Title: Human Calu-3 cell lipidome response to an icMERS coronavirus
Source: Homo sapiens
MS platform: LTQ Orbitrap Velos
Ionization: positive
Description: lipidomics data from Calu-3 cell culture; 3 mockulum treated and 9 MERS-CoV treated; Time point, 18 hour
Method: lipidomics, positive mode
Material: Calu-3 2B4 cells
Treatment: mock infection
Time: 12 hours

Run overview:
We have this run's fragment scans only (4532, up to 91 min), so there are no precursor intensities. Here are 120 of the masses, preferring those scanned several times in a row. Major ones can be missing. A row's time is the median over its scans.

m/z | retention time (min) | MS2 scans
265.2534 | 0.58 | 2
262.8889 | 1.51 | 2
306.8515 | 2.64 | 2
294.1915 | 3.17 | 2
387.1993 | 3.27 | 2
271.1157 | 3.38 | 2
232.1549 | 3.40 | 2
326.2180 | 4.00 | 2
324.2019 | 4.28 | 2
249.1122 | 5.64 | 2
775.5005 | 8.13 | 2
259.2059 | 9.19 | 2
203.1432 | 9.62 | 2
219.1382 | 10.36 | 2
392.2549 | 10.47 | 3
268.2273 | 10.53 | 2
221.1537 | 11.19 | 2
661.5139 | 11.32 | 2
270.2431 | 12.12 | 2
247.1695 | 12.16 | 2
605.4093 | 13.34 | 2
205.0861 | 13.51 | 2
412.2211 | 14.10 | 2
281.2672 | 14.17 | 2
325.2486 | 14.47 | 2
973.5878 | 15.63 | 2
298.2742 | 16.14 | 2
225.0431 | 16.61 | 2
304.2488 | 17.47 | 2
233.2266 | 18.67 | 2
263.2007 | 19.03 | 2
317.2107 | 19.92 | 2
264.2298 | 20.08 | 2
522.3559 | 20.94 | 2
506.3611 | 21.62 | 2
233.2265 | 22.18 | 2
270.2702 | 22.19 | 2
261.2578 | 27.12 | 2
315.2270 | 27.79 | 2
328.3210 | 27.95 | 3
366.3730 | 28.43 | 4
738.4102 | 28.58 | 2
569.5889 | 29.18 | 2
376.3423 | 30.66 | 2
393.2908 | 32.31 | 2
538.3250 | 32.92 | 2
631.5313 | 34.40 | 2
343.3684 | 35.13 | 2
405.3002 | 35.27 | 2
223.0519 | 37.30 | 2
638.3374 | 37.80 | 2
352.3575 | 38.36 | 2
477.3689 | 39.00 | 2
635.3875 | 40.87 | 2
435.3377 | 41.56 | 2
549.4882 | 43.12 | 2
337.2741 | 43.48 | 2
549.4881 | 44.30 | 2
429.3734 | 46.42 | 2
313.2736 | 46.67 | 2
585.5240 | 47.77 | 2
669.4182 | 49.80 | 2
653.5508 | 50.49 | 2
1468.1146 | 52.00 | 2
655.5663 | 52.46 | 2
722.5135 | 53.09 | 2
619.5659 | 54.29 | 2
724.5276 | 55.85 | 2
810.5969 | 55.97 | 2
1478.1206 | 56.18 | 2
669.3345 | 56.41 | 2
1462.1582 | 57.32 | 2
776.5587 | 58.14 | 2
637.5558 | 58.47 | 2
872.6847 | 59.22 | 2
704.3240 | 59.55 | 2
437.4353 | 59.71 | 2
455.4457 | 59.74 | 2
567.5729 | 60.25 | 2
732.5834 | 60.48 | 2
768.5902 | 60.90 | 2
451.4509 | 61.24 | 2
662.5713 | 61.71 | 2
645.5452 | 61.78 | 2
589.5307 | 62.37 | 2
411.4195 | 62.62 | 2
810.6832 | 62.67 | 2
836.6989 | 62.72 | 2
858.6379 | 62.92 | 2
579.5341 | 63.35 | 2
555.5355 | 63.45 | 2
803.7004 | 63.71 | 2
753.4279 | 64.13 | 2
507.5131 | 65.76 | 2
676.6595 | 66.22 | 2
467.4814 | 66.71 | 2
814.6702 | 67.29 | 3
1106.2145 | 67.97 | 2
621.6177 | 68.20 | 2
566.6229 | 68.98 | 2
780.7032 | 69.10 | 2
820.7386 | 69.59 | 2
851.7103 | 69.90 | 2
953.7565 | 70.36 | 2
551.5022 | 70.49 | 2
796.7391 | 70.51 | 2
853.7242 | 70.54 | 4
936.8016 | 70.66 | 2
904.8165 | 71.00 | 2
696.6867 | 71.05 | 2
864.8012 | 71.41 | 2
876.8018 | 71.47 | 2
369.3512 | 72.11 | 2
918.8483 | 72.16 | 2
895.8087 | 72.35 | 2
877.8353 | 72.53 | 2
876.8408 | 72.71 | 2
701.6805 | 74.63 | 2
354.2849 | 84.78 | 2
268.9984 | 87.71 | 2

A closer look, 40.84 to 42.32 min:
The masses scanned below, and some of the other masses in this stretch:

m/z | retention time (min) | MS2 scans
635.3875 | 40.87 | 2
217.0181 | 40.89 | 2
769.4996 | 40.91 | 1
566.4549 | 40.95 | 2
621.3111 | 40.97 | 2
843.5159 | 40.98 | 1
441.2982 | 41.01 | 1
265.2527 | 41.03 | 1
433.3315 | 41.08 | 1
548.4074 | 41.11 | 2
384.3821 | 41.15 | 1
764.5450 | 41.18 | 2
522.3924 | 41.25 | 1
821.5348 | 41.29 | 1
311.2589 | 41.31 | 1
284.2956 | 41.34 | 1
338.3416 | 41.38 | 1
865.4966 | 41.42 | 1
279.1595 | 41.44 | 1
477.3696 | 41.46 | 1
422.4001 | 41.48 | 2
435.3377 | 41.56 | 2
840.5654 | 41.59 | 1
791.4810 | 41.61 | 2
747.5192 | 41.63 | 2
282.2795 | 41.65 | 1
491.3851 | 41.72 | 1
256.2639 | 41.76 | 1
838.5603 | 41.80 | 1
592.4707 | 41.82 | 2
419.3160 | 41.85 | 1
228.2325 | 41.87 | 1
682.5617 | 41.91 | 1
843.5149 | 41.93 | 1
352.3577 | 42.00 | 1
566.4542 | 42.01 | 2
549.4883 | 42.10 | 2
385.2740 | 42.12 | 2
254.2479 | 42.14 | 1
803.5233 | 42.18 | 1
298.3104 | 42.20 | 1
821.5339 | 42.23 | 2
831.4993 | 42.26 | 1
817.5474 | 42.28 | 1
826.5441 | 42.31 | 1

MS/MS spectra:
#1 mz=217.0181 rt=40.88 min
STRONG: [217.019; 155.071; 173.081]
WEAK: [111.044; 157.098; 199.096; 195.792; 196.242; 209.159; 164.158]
Fragments with one fitting formula: 111.044 C6H7O2+. No confident formula. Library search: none.

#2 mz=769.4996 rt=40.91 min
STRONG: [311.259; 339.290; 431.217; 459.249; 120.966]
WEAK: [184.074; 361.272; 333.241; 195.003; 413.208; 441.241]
Tentative composition C40H75NaO10P+. Class: Glycerophospholipids.
Peak formulas, by exact mass: 195.003 C3H9NaO6P+; 311.259 C19H35O3+; 333.241 C19H34NaO3+; 339.290 C21H39O3+; 361.272 C21H38NaO3+; 431.217 C19H37NaO7P+; 459.249 C21H41NaO7P+

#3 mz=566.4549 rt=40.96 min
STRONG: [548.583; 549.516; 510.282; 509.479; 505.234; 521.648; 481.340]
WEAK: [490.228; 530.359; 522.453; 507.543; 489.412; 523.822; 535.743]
The ion is C30H65NO6P+. A better scan would help confirm this. Some main peaks are unassigned, so the spectrum may be mixed.

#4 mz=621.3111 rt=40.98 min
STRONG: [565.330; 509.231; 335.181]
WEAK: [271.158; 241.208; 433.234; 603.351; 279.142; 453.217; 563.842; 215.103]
The ion is C33H51O7P2+. A better scan would help confirm this.

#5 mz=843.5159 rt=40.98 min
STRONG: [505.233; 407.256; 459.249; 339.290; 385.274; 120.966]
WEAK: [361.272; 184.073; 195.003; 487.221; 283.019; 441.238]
Tentative composition C46H77NaO10P+.
Peak formulas, by exact mass: 195.003 C3H9NaO6P+; 339.290 C21H39O3+; 361.272 C21H38NaO3+; 385.274 C25H37O3+; 459.249 C21H41NaO7P+; 505.233 C25H39NaO7P+

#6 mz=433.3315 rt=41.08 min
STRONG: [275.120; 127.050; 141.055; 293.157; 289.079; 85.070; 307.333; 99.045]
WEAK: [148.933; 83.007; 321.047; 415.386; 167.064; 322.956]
Tentative composition C27H45O4+. A better scan would help confirm this. Some main peaks are unassigned, so the spectrum may be mixed.

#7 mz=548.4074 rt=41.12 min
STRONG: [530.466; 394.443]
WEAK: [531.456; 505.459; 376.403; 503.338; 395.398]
Tentative composition C29H59NO6P+. A better scan would help confirm this. Some main peaks are unassigned, so the spectrum may be mixed.

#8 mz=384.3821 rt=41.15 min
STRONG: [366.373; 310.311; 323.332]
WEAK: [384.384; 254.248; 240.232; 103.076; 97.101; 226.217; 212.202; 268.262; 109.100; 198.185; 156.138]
A weak lead: NAE 22:0, C24H49NO2, [M+H]+.
Peak formulas, by exact mass: 97.101 C7H13+; 103.076 C5H11O2+; 198.185 C12H24NO+; 212.202 C13H26NO+; 226.217 C14H28NO+; 240.232 C15H30NO+; 254.248 C16H32NO+; 310.311 C20H40NO+ loss of C4H10O; 323.332 C22H43O+ loss of C2H7NO; 366.373 C24H48NO+ loss of H2O; 384.384 precursor

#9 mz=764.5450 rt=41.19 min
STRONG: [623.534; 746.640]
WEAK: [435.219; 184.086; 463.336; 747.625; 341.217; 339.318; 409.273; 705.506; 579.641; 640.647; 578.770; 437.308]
Tentative composition C40H79NO10P+. A better scan would help confirm this.

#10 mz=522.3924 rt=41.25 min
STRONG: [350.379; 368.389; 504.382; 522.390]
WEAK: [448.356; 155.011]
A weak lead: LPE O-22:1, C27H56NO6P, [M+H]+.
Peak formulas, by exact mass: 350.379 C24H48N+; 368.389 C24H50NO+; 448.356 C24H51NO4P+ loss of C3H6O2; 504.382 C27H55NO5P+ loss of H2O; 522.390 precursor

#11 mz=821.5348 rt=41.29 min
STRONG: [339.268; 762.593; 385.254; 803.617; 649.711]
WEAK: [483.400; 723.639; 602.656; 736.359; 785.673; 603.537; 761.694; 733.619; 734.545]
Tentative composition C46H78O10P+. A better scan would help confirm this.

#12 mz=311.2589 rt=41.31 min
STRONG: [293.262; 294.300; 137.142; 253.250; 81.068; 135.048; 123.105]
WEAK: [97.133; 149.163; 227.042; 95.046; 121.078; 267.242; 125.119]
Tentative composition C19H35O3+. A better scan would help confirm this. Some main peaks are unassigned, so the spectrum may be mixed.

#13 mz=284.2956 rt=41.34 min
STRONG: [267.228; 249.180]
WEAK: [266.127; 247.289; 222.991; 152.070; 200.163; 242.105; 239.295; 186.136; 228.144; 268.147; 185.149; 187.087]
Tentative composition C18H38NO+. A better scan would help confirm this. Some main peaks are unassigned, so the spectrum may be mixed.

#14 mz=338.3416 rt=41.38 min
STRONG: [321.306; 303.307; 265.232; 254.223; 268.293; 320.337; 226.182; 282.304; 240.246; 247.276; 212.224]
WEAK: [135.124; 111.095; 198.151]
Tentative composition C22H44NO+. A better scan would help confirm this.

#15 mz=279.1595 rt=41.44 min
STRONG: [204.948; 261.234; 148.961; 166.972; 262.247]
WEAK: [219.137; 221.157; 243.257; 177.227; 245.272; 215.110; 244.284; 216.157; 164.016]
The ion is C16H23O4+. A better scan would help confirm this. Some main peaks are unassigned, so the spectrum may be mixed.

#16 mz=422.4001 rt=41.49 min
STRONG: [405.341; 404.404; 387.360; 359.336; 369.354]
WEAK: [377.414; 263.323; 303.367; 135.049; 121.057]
Tentative composition C27H52NO2+. A better scan would help confirm this. Some main peaks are unassigned, so the spectrum may be mixed.

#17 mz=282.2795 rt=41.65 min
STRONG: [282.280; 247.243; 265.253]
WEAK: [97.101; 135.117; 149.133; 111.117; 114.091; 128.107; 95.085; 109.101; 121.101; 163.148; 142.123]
A weak lead: FA 18:1 amide, C18H35NO, [M+H]+.
Peak formulas, by exact mass: 95.085 C7H11+; 97.101 C7H13+; 109.101 C8H13+; 111.117 C8H15+; 114.091 C6H12NO+; 121.101 C9H13+; 128.107 C7H14NO+; 135.117 C10H15+; 142.123 C8H16NO+; 149.133 C11H17+; 247.243 C18H31+ loss of H2O + NH3; 265.253 C18H33O+ loss of NH3; 282.280 precursor

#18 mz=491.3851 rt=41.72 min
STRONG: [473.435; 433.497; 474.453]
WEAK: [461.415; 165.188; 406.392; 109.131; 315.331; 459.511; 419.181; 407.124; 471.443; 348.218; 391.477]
Tentative composition C29H51N2O4+. A better scan would help confirm this. Some main peaks are unassigned, so the spectrum may be mixed.

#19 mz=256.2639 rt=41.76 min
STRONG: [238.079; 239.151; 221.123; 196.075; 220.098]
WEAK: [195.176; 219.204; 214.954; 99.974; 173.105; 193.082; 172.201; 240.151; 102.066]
Tentative composition C16H34NO+. A better scan would help confirm this.

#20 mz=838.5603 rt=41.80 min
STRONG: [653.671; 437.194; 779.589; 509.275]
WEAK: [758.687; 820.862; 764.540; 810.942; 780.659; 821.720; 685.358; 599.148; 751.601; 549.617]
Tentative composition C46H81NO10P+. Some main peaks are unassigned, so the spectrum may be mixed.

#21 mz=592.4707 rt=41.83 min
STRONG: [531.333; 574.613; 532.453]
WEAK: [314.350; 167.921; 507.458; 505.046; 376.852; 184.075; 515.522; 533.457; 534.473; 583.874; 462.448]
The ion is C32H67NO6P+. A better scan would help confirm this. Some main peaks are unassigned, so the spectrum may be mixed.

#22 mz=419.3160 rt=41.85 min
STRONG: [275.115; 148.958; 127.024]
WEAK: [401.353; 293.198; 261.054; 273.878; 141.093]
The ion is C26H43O4+. A better scan would help confirm this. Some main peaks are unassigned, so the spectrum may be mixed.

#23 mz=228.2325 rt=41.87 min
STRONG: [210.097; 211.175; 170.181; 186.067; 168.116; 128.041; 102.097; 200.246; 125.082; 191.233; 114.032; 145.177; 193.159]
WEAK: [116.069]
Tentative composition C14H30NO+. A better scan would help confirm this. Some main peaks are unassigned, so the spectrum may be mixed.

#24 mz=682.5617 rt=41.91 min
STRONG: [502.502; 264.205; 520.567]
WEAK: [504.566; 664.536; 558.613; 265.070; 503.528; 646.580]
Likely inorganic or metal-containing ion. A better scan would help confirm this.

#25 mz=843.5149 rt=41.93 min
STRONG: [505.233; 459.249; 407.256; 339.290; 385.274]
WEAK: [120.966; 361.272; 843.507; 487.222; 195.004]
Tentative composition C46H77NaO10P+.
Peak formulas, by exact mass: 339.290 C21H39O3+; 361.272 C21H38NaO3+; 385.274 C25H37O3+; 459.249 C21H41NaO7P+; 505.233 C25H39NaO7P+; 843.507 precursor

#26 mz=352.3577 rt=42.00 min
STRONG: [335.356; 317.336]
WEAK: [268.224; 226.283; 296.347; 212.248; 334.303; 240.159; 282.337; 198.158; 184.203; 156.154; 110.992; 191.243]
Tentative composition C23H46NO+.

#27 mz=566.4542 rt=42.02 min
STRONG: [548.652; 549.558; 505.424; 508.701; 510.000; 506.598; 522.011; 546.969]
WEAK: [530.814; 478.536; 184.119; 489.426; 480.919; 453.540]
The ion is C30H65NO6P+. A better scan would help confirm this. Some main peaks are unassigned, so the spectrum may be mixed.

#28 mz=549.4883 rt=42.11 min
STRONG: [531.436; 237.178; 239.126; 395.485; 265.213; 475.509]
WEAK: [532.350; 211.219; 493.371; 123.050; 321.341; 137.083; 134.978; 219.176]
The ion is C35H65O4+. A better scan would help confirm this.

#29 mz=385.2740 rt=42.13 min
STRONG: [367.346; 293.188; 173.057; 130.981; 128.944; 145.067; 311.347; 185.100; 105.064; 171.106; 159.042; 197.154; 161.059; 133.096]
Tentative composition C25H37O3+. Some main peaks are unassigned, so the spectrum may be mixed.

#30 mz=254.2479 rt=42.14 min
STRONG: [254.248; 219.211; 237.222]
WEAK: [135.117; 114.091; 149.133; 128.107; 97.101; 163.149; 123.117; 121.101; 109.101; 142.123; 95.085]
A weak lead: FA 16:1 amide, C16H31NO, [M+H]+.
Peak formulas, by exact mass: 95.085 C7H11+; 97.101 C7H13+; 109.101 C8H13+; 114.091 C6H12NO+; 121.101 C9H13+; 123.117 C9H15+; 128.107 C7H14NO+; 135.117 C10H15+; 142.123 C8H16NO+; 219.211 C16H27+ loss of H2O + NH3; 237.222 C16H29O+ loss of NH3; 254.248 precursor

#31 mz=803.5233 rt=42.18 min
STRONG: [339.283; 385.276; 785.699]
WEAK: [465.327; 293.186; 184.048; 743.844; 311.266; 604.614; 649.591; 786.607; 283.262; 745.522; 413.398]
Tentative composition C46H76O9P+.

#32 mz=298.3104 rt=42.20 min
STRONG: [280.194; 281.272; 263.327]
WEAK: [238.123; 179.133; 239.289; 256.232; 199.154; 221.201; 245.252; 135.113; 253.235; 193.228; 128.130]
Tentative composition C19H40NO+.

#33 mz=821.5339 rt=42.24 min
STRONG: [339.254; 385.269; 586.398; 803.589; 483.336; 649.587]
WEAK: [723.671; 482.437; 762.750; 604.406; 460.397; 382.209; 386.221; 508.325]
Likely formula C46H77O10P ([M+H]+, ion C46H78O10P+). Class: Glycerophospholipids. A better scan would help confirm this.
Peak formulas, by exact mass: 339.254 C20H35O4+; 586.398 C32H59O7P+•

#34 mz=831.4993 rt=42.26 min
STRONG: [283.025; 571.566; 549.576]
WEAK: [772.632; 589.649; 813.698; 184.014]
Tentative composition C48H72NaO10+. A better scan would help confirm this.

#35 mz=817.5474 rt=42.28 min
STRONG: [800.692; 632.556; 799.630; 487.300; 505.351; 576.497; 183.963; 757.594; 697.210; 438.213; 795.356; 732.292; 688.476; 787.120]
Tentative composition C48H73N4O7+. Another ion of the same compound would help confirm this.

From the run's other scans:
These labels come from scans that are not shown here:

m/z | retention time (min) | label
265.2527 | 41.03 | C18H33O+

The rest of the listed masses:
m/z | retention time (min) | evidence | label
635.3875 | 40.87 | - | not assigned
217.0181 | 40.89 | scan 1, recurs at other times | not assigned (perhaps background, or a peak's tail)
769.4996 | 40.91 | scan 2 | tentatively C40H75NaO10P+
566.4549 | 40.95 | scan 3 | probably C30H65NO6P+ (the spectrum may be mixed)
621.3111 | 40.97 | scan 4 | probably C33H51O7P2+
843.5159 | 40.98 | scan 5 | tentatively C46H77NaO10P+
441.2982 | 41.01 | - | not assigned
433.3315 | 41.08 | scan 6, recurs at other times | tentatively C27H45O4+ (the spectrum may be mixed) (perhaps background, or a peak's tail)
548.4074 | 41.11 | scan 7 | tentatively C29H59NO6P+ (the spectrum may be mixed)
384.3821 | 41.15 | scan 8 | tentatively NAE 22:0, C24H49NO2 [M+H]+
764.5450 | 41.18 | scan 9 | tentatively C40H79NO10P+
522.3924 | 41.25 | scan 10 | tentatively LPE O-22:1, C27H56NO6P [M+H]+
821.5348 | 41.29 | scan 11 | tentatively C46H78O10P+
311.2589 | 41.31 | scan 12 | tentatively C19H35O3+ (the spectrum may be mixed)
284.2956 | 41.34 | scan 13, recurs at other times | tentatively C18H38NO+ (the spectrum may be mixed) (perhaps background, or a peak's tail)
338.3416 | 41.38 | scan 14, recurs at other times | tentatively C22H44NO+ (perhaps background, or a peak's tail)
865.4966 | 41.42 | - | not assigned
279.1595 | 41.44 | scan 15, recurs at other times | probably C16H23O4+ (the spectrum may be mixed) (perhaps background, or a peak's tail)
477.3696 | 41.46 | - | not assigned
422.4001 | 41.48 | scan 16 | tentatively C27H52NO2+ (the spectrum may be mixed)
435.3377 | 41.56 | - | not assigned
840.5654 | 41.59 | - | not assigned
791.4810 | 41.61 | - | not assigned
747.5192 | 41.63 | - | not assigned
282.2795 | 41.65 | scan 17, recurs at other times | tentatively FA 18:1 amide, C18H35NO [M+H]+, usually a lab contaminant (perhaps background, or a peak's tail)
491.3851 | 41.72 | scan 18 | tentatively C29H51N2O4+ (the spectrum may be mixed)
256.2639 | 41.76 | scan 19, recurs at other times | tentatively C16H34NO+ (perhaps background, or a peak's tail)
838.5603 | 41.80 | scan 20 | tentatively C46H81NO10P+ (the spectrum may be mixed)
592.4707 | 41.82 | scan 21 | probably C32H67NO6P+ (the spectrum may be mixed)
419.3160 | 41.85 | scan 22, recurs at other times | probably C26H43O4+ (the spectrum may be mixed) (perhaps background, or a peak's tail)
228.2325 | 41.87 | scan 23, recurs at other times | tentatively C14H30NO+ (the spectrum may be mixed) (perhaps background, or a peak's tail)
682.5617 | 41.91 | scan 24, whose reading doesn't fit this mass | not assigned
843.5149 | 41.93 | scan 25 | tentatively C46H77NaO10P+
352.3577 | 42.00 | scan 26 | tentatively C23H46NO+
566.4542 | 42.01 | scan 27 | probably C30H65NO6P+ (the spectrum may be mixed)
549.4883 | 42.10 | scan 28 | probably C35H65O4+
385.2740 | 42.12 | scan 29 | tentatively C25H37O3+ (the spectrum may be mixed)
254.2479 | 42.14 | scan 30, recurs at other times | tentatively FA 16:1 amide, C16H31NO [M+H]+ (perhaps background, or a peak's tail)
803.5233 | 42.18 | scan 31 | tentatively C46H76O9P+
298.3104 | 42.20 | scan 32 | tentatively C19H40NO+
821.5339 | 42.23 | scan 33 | probably C46H77O10P [M+H]+
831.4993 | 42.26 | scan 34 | tentatively C48H72NaO10+
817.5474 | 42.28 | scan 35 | tentatively C48H73N4O7+
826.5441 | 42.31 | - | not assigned